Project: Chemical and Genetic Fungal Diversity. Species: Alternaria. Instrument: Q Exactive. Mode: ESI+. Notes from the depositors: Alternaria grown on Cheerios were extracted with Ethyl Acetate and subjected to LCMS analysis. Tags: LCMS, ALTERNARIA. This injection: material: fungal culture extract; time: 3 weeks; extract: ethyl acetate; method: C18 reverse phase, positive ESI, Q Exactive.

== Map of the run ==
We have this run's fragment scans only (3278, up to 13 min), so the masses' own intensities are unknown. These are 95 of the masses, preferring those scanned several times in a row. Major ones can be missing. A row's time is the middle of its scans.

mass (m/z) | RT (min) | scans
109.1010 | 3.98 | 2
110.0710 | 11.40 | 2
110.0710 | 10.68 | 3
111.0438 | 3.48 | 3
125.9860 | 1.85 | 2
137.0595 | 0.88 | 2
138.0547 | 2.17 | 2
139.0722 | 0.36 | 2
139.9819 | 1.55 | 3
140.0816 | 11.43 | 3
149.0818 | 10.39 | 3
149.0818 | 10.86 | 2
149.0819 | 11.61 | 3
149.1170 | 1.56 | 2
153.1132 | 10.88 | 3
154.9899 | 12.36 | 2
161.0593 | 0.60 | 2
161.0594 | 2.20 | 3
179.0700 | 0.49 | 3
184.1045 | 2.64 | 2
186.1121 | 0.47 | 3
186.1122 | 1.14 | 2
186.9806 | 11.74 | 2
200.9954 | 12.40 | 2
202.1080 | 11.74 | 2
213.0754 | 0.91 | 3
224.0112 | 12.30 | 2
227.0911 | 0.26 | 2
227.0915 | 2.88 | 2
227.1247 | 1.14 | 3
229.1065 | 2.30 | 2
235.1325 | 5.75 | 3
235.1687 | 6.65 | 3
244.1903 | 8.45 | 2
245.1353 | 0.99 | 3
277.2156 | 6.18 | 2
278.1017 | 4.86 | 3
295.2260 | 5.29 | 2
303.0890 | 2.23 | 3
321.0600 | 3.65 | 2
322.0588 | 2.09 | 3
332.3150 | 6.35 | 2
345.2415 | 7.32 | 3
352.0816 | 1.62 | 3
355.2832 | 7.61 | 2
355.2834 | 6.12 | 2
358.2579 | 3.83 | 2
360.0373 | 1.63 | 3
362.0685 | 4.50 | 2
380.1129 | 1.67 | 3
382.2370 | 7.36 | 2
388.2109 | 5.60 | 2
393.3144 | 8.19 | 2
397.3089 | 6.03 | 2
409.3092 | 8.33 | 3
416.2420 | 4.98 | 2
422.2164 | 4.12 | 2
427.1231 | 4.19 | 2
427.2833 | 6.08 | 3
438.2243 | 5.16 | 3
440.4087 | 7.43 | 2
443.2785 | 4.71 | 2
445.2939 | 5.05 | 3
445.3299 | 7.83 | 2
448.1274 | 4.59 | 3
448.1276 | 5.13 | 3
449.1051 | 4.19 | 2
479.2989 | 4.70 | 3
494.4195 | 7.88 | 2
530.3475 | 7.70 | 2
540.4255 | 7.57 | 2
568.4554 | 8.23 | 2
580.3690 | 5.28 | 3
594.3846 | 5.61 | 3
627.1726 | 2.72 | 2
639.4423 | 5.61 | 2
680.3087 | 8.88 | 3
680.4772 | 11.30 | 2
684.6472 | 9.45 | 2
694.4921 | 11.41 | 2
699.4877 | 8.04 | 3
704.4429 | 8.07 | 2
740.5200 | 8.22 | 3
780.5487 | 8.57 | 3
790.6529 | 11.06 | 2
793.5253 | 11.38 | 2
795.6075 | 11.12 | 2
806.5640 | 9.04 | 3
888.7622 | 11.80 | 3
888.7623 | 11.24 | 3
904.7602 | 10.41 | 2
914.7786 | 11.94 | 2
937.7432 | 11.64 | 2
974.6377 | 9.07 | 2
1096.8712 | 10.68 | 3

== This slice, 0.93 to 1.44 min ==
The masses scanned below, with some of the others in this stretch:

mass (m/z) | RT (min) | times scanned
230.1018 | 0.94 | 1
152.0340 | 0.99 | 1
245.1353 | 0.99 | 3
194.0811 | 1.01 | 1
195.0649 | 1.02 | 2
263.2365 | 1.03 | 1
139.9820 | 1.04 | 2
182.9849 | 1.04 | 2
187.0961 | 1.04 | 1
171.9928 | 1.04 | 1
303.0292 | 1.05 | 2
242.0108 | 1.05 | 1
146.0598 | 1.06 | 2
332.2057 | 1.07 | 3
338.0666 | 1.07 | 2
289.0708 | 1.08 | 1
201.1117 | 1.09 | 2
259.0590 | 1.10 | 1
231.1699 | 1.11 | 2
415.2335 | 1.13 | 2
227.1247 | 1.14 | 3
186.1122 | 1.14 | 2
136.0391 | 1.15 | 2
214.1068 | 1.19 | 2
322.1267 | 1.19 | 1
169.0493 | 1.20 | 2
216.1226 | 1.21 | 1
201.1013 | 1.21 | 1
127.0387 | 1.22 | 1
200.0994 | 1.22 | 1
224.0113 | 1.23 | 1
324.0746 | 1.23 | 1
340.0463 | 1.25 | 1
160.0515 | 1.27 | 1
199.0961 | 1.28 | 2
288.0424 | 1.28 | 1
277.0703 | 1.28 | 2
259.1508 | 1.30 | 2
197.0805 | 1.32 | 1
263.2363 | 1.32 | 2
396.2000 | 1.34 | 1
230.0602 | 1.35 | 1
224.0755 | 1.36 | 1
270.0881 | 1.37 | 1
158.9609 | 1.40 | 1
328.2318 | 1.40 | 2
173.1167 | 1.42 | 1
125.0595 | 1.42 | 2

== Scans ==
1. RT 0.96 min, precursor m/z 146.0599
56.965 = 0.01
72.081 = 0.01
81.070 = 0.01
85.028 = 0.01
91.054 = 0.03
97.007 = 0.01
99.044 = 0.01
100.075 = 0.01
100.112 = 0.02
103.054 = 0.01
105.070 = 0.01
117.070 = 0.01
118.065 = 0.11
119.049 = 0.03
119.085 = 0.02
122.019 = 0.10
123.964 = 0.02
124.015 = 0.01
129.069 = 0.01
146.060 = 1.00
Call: Ion formula probably C9H8NO+.

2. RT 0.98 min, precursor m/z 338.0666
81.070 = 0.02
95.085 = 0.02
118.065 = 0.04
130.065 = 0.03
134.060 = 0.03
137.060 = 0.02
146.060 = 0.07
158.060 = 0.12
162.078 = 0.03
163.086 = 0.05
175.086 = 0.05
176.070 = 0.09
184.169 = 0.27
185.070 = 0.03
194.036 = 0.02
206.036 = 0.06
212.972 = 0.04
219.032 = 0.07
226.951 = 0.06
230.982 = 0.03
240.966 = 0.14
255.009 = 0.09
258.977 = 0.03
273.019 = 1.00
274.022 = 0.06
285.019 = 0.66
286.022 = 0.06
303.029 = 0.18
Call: Ion C12H18Cl2N3O4+, likely [M+NH4]+ of C12H14Cl2N2O4; structure open. Confidence 0.86.
Candidates for C12H14Cl2N2O4 [M+NH4]+, with the chance of each:
- 0.18 NC(=O)c1ccc(C(O)C(CO)NC(=O)C(Cl)Cl)cc1
- 0.12 O=CNc1ccc(C(O)C(CO)NC(=O)C(Cl)Cl)cc1 (in silico)
- 0.70 not listed
Assigned peaks:
- 303.029 C12H13Cl2N2O3+
- 285.019 C12H11Cl2N2O2+
- 273.019 C11H11Cl2N2O2+
- 255.009 C11H9Cl2N2O+
- 219.032 C11H8ClN2O+
- 212.972 C6H7Cl2O4+
- 206.036 C11H9ClNO+
- 176.070 C10H10NO2+
- 175.086 C10H11N2O+
- 163.086 C9H11N2O+
- 158.060 C10H8NO+
- 146.060 C9H8NO+

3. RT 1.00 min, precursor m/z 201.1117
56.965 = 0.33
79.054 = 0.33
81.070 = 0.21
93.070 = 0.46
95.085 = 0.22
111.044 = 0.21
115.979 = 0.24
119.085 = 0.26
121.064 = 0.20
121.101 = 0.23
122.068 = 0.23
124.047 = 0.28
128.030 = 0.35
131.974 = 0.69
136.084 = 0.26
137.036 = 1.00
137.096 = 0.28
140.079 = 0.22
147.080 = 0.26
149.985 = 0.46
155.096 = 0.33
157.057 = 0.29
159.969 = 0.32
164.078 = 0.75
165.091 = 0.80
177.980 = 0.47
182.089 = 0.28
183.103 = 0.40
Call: Ion formula probably C10H17O4+. A better scan would help confirm this.

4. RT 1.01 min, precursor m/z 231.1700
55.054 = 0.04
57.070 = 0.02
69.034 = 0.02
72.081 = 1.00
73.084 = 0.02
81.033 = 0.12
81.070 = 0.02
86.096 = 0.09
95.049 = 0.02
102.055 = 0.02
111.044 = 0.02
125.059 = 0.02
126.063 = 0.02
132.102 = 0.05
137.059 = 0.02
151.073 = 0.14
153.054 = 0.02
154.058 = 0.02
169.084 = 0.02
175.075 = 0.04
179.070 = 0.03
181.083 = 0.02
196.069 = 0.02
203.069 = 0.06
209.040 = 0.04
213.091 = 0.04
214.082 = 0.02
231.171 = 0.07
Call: Ion C11H23N2O3+, likely [M+H]+ of C11H22N2O3; structure open. Confidence 0.95.
Candidates for C11H22N2O3 [M+H]+, with the chance of each:
- 0.14 Valylleucine, CC(C)CC(NC(=O)C(N)C(C)C)C(=O)O
- 0.06 ValylIsoleucine, CCC(C)C(NC(=O)C(N)C(C)C)C(=O)O
- 0.80 not listed
Assigned peaks:
- 231.171 C11H23N2O3+ (precursor)
- 132.102 C6H14NO2+
- 86.096 C5H12N+
- 81.033 C5H5O+
- 72.081 C4H10N+
- 55.054 C4H7+

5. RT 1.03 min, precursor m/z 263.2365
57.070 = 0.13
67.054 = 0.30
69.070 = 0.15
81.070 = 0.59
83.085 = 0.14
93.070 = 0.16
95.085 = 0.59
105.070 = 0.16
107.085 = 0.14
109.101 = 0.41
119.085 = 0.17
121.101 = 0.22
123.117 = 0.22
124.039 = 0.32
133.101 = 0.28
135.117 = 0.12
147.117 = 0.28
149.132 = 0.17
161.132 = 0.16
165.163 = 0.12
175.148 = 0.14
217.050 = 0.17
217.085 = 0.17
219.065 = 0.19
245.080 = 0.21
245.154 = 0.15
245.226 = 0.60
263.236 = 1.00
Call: A weak lead: FA 18:2, C18H32O2, [M+H-H2O]+. Confidence 0.64.
Assigned peaks:
- 263.236 C18H31O+ (precursor)
- 245.226 C18H29+
- 175.148 C13H19+
- 165.163 C12H21+
- 161.132 C12H17+
- 149.132 C11H17+
- 147.117 C11H15+
- 135.117 C10H15+
- 133.101 C10H13+
- 123.117 C9H15+
- 121.101 C9H13+
- 119.085 C9H11+
- 109.101 C8H13+
- 107.085 C8H11+
- 105.070 C8H9+
- 95.085 C7H11+
- 93.070 C7H9+
- 83.085 C6H11+
- 81.070 C6H9+
- 69.070 C5H9+
- 67.054 C5H7+
- 57.070 C4H9+

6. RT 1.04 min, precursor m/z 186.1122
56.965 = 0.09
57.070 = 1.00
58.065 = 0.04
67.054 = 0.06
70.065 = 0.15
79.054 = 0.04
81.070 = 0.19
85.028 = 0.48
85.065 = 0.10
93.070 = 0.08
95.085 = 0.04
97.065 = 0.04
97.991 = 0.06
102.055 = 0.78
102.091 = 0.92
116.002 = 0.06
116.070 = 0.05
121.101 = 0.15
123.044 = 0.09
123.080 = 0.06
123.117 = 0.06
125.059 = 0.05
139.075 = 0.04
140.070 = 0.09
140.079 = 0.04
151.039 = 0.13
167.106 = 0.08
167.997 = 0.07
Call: Ion C9H16NO3+, likely [M+H]+ of C9H15NO3; structure open. Confidence 0.82.
Candidates for C9H15NO3 [M+H]+, with the chance of each:
- 0.07 CC(=O)CC(=O)NC(=O)CC(C)C (in silico)
- 0.06 2-methyl-N-(3-oxobutanoyl)butanamide, CCC(C)C(=O)NC(=O)CC(C)=O
- 0.04 N-(3-oxobutanoyl)pentanamide, CCCCC(=O)NC(=O)CC(C)=O
- 0.83 not listed
Assigned peaks:
- 140.070 C7H10NO2+
- 125.059 C7H9O2+
- 123.080 C8H11O+
- 123.044 C7H7O2+
- 116.070 C5H10NO2+
- 102.091 C5H12NO+
- 102.055 C4H8NO2+
- 97.065 C6H9O+
- 95.085 C7H11+
- 93.070 C7H9+
- 85.065 C5H9O+
- 85.028 C4H5O2+
- 81.070 C6H9+
- 79.054 C6H7+
- 70.065 C4H8N+
- 67.054 C5H7+
- 57.070 C4H9+

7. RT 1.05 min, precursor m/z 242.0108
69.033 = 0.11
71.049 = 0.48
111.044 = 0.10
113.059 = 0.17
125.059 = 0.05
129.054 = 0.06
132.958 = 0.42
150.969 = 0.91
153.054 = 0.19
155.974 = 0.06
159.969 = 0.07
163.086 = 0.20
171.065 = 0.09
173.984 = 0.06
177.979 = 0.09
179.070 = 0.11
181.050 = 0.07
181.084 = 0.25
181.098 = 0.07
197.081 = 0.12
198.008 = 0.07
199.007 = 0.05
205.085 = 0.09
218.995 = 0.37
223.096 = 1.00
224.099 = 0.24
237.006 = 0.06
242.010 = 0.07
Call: By mass alone: 111.044 C6H7O2+, 69.033 C4H5O+.

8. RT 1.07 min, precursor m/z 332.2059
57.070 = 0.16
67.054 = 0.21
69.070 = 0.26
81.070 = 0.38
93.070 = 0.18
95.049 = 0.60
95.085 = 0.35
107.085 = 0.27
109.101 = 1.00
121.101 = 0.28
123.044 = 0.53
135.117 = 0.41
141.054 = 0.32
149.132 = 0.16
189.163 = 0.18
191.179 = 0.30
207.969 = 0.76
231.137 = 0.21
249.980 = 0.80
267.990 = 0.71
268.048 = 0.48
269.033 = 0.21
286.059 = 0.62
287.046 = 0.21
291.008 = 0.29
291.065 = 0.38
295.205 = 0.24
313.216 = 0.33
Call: Ion C16H30NO6+, likely [M+NH4]+ of C16H26O6; structure open. A better scan would help confirm this. Confidence 0.90.
Assigned peaks:
- 231.137 C15H19O2+
- 191.179 C14H23+
- 189.163 C14H21+
- 149.132 C11H17+
- 141.054 C7H9O3+
- 135.117 C10H15+
- 123.044 C7H7O2+
- 121.101 C9H13+
- 109.101 C8H13+
- 107.085 C8H11+
- 95.085 C7H11+
- 95.049 C6H7O+
- 93.070 C7H9+
- 81.070 C6H9+
- 69.070 C5H9+
- 67.054 C5H7+
- 57.070 C4H9+

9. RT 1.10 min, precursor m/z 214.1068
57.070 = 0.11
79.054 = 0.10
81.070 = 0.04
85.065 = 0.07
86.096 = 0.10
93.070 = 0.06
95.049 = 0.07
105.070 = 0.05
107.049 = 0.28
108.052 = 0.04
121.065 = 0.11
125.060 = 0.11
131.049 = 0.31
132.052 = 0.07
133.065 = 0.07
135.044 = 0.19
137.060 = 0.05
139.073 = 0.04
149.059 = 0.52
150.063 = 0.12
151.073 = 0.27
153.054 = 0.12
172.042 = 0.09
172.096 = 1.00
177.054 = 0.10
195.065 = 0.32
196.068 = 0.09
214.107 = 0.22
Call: Ion C10H16NO4+, likely [M+H]+ of C10H15NO4; structure open. Confidence 0.82.
Assigned peaks:
- 214.107 C10H16NO4+ (precursor)
- 172.096 C8H14NO3+
- 153.054 C8H9O3+
- 149.059 C9H9O2+
- 137.060 C8H9O2+
- 135.044 C8H7O2+
- 133.065 C9H9O+
- 131.049 C9H7O+
- 125.060 C7H9O2+
- 121.065 C8H9O+
- 107.049 C7H7O+
- 105.070 C8H9+
- 95.049 C6H7O+
- 93.070 C7H9+
- 86.096 C5H12N+
- 85.065 C5H9O+
- 81.070 C6H9+
- 79.054 C6H7+
- 57.070 C4H9+

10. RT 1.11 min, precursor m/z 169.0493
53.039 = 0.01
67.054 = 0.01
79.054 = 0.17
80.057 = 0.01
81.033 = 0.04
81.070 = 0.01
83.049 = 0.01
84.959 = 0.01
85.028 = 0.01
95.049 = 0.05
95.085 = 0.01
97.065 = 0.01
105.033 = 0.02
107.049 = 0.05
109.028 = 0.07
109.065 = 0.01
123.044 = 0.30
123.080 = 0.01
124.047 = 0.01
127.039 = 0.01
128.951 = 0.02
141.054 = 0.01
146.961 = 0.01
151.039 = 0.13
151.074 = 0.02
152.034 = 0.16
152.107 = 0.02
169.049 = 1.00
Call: Ion C8H9O4+, likely [M+H]+ of C8H8O4; structure open. Confidence 0.80.
Candidates for C8H8O4 [M+H]+, with the chance of each:
- 0.10 Norcantharidin, O=C1OC(=O)C2C3CCC(O3)C12
- 0.04 5,7,9-trioxatricyclo[6.3.0.02,6]undec-10-en-4-one, O=C1CC2C(O1)OC1OC=CC12
- 0.86 not listed
Assigned peaks:
- 169.049 C8H9O4+ (precursor)
- 151.039 C8H7O3+
- 123.044 C7H7O2+
- 109.028 C6H5O2+
- 107.049 C7H7O+
- 105.033 C7H5O+
- 95.049 C6H7O+
- 81.033 C5H5O+
- 79.054 C6H7+
- 67.054 C5H7+

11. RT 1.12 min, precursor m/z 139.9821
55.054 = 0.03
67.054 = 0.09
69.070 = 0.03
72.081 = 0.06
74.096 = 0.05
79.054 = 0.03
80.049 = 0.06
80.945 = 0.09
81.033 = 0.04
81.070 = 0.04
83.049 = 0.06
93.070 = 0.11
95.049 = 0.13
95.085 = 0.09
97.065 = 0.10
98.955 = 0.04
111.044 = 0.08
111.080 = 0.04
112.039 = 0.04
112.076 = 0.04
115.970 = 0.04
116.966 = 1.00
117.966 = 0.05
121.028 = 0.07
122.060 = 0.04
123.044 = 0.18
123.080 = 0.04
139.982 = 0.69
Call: Unknown.

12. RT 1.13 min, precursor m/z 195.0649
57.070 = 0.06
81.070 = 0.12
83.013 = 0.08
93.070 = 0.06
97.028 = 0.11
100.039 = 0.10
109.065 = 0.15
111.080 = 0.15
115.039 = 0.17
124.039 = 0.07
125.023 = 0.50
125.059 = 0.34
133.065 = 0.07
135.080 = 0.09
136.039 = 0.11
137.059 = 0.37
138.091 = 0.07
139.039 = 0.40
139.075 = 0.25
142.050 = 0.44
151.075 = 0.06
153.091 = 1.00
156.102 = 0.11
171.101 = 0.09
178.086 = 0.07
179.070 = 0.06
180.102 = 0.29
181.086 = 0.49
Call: Ion C10H11O4+, likely [M+H]+ of C10H10O4; structure open. Confidence 0.80.
Assigned peaks:
- 151.075 C9H11O2+
- 139.075 C8H11O2+
- 139.039 C7H7O3+
- 137.059 C8H9O2+
- 133.065 C9H9O+
- 125.059 C7H9O2+
- 125.023 C6H5O3+
- 115.039 C5H7O3+
- 111.080 C7H11O+
- 109.065 C7H9O+
- 97.028 C5H5O2+
- 93.070 C7H9+
- 83.013 C4H3O2+
- 81.070 C6H9+

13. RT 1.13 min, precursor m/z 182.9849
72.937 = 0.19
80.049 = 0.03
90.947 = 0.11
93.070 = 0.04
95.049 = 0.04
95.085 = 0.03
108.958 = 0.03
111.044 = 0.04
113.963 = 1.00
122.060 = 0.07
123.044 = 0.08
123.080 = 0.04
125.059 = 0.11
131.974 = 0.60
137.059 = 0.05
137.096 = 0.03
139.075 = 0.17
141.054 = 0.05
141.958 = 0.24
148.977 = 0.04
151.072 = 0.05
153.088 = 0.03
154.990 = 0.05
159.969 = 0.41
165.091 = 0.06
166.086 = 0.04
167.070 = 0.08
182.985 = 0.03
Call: Probably not a sample metabolite as such: iron adduct ion, FeC5H7N2O2+. A better scan would help confirm this. Confidence 0.92.

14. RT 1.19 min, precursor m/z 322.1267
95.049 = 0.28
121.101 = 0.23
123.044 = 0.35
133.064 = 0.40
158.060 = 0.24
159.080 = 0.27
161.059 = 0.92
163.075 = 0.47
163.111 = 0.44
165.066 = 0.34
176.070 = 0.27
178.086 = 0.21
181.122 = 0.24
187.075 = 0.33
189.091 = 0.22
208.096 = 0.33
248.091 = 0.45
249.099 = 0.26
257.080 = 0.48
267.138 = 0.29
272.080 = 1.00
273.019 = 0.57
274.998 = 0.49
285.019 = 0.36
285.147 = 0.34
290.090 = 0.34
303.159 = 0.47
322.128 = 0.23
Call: Neutral losses: C6H10O4 to 176.070. By mass alone: 163.111 C11H15O+, 123.044 C7H7O2+, 121.101 C9H13+, 95.049 C6H7O+.

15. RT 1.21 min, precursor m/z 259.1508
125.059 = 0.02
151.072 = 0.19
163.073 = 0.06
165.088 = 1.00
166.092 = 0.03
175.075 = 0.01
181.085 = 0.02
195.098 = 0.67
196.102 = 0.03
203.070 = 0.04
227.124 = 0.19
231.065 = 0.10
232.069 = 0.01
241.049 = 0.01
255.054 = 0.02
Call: Ion C9H19N6O3+, likely [M+H]+ of C9H18N6O3; structure open. Confidence 0.97.
Candidates for C9H18N6O3 [M+H]+, with the chance of each:
- 0.45 COCNc1nc(NCOC)nc(NCOC)n1
- 0.24 COCNc1nc(N)nc(N(COC)COC)n1
- 0.31 not listed
Assigned peaks:
- 227.124 C8H15N6O2+
- 195.098 C7H11N6O+
- 165.088 C6H9N6+
- 163.073 C6H7N6+

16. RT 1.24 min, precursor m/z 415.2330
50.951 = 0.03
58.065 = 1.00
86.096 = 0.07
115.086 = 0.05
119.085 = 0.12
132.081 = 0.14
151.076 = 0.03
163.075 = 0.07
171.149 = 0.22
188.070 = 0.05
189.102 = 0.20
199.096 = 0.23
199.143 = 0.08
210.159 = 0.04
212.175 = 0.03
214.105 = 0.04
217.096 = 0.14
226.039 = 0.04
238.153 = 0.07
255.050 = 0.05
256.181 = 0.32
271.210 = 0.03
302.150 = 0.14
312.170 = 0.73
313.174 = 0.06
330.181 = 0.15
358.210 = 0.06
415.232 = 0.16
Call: Formula C22H30N4O4, ion [M+H]+. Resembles Tentoxin (N1C(=O)C(C)N(C)C(=O)CNC(=O)C(=Cc2ccccc2)N(C)C(=O)C1CC(C)C) but not peak for peak; possibly an isomer.
Assigned peaks:
- 415.232 C22H31N4O4+ (precursor)
- 330.181 C18H24N3O3+
- 312.170 C18H22N3O2+
- 302.150 C16H20N3O3+
- 256.181 C16H22N3+
- 217.096 C12H13N2O2+
- 210.159 C11H20N3O+
- 199.143 C10H19N2O2+
- 189.102 C11H13N2O+
- 188.070 C11H10NO2+
- 171.149 C9H19N2O+
- 132.081 C9H10N+
- 115.086 C5H11N2O+
- 86.096 C5H12N+
- 58.065 C3H8N+

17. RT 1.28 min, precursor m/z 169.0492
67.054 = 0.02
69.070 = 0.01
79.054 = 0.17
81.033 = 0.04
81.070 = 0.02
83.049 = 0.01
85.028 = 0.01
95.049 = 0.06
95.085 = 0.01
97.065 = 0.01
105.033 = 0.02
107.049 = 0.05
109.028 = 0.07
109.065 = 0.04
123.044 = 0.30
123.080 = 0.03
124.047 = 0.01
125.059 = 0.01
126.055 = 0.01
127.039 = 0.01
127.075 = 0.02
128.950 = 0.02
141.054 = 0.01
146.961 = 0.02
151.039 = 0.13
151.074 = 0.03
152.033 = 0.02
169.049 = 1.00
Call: Composition C8H9O4+; not identified further. Confidence 1.00.
Assigned peaks:
- 169.049 C8H9O4+ (precursor)
- 151.039 C8H7O3+
- 141.054 C7H9O3+
- 123.044 C7H7O2+
- 109.028 C6H5O2+
- 107.049 C7H7O+
- 105.033 C7H5O+
- 97.065 C6H9O+
- 95.049 C6H7O+
- 85.028 C4H5O2+
- 83.049 C5H7O+
- 81.070 C6H9+
- 81.033 C5H5O+
- 79.054 C6H7+
- 67.054 C5H7+

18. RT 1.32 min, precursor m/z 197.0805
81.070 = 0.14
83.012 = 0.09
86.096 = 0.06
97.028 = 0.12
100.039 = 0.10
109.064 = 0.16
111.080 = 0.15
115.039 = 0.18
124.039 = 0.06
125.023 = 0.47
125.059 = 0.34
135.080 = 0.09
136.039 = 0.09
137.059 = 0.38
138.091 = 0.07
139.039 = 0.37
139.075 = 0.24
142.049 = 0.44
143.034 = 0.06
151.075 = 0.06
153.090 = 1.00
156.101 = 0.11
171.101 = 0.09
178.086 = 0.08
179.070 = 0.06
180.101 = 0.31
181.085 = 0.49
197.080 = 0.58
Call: Composition C10H13O4+; not identified further. Confidence 0.99.
Assigned peaks:
- 197.080 C10H13O4+ (precursor)
- 179.070 C10H11O3+
- 153.090 C9H13O2+
- 151.075 C9H11O2+
- 143.034 C6H7O4+
- 139.075 C8H11O2+
- 139.039 C7H7O3+
- 137.059 C8H9O2+
- 135.080 C9H11O+
- 125.059 C7H9O2+
- 125.023 C6H5O3+
- 115.039 C5H7O3+
- 111.080 C7H11O+
- 109.064 C7H9O+
- 97.028 C5H5O2+
- 83.012 C4H3O2+
- 81.070 C6H9+

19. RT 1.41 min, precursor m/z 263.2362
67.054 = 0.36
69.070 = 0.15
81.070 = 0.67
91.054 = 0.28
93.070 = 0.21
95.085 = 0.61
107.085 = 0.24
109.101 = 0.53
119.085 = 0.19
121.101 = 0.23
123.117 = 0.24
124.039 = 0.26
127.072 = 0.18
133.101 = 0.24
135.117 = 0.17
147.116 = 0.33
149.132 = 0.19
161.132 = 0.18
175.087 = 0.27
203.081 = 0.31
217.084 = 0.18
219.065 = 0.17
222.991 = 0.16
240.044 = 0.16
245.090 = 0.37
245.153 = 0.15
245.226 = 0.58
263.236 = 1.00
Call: Composition C18H31O+; not identified further. Confidence 1.00.
Assigned peaks:
- 263.236 C18H31O+ (precursor)
- 245.226 C18H29+
- 161.132 C12H17+
- 149.132 C11H17+
- 147.116 C11H15+
- 135.117 C10H15+
- 133.101 C10H13+
- 123.117 C9H15+
- 121.101 C9H13+
- 119.085 C9H11+
- 109.101 C8H13+
- 107.085 C8H11+
- 95.085 C7H11+
- 93.070 C7H9+
- 91.054 C7H7+
- 81.070 C6H9+
- 69.070 C5H9+
- 67.054 C5H7+

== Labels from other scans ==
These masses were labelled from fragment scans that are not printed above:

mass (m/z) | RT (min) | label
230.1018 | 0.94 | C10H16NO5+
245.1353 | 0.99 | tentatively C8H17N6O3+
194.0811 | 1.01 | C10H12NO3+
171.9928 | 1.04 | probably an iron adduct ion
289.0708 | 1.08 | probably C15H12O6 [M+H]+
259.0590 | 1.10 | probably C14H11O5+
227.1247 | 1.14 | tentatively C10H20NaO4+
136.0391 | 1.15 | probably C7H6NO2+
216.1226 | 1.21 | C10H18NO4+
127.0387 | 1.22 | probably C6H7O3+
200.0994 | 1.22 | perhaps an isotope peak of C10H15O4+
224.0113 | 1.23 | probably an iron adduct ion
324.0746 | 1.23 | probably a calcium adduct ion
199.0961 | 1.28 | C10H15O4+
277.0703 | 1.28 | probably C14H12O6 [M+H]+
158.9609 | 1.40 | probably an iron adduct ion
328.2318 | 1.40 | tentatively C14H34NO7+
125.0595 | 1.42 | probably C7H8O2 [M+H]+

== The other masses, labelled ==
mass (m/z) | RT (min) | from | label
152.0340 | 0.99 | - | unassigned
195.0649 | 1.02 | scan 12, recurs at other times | probably C10H10O4 [M+H]+ (perhaps background, or a peak's tail)
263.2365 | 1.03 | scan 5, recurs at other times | tentatively FA 18:2, C18H32O2 [M+H-H2O]+ (perhaps background, or a peak's tail)
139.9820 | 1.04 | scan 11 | unassigned
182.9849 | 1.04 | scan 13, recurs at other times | probably an iron adduct ion (perhaps background, or a peak's tail)
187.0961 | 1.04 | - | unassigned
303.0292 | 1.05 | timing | probably [M+H-H2O]+ of the molecule that gives 338.0666 (C12H14Cl2N2O4)
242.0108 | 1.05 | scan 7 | unassigned
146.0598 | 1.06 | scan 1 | tentatively C9H8NO+
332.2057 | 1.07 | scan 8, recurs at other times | probably C16H26O6 [M+NH4]+ (perhaps background, or a peak's tail)
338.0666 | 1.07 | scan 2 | probably C12H14Cl2N2O4 [M+NH4]+
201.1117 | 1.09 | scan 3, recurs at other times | tentatively C10H17O4+ (perhaps background, or a peak's tail)
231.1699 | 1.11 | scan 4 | probably C11H22N2O3 [M+H]+
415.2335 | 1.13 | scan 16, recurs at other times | tentatively Tentoxin or an isomer, C22H30N4O4 [M+H]+ (perhaps background, or a peak's tail)
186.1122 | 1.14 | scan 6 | probably C9H15NO3 [M+H]+
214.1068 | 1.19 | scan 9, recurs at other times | probably C10H15NO4 [M+H]+ (perhaps background, or a peak's tail)
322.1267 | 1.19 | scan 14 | unassigned
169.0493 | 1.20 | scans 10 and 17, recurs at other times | probably C8H8O4 [M+H]+ (perhaps background, or a peak's tail)
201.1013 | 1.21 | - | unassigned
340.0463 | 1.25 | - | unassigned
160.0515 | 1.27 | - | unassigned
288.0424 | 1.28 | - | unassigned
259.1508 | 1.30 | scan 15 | probably C9H18N6O3 [M+H]+
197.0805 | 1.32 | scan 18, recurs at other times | C10H13O4+ (perhaps background, or a peak's tail)
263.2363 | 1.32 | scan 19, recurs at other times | C18H31O+ (perhaps background, or a peak's tail)
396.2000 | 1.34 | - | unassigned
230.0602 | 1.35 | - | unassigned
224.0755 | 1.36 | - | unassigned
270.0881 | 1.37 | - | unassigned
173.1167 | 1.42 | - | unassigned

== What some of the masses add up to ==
- At 1.07 min, 2 masses probably come from one molecule, C12H14Cl2N2O4: 338.0666 [M+NH4]+ and 303.0292 [M+H-H2O]+.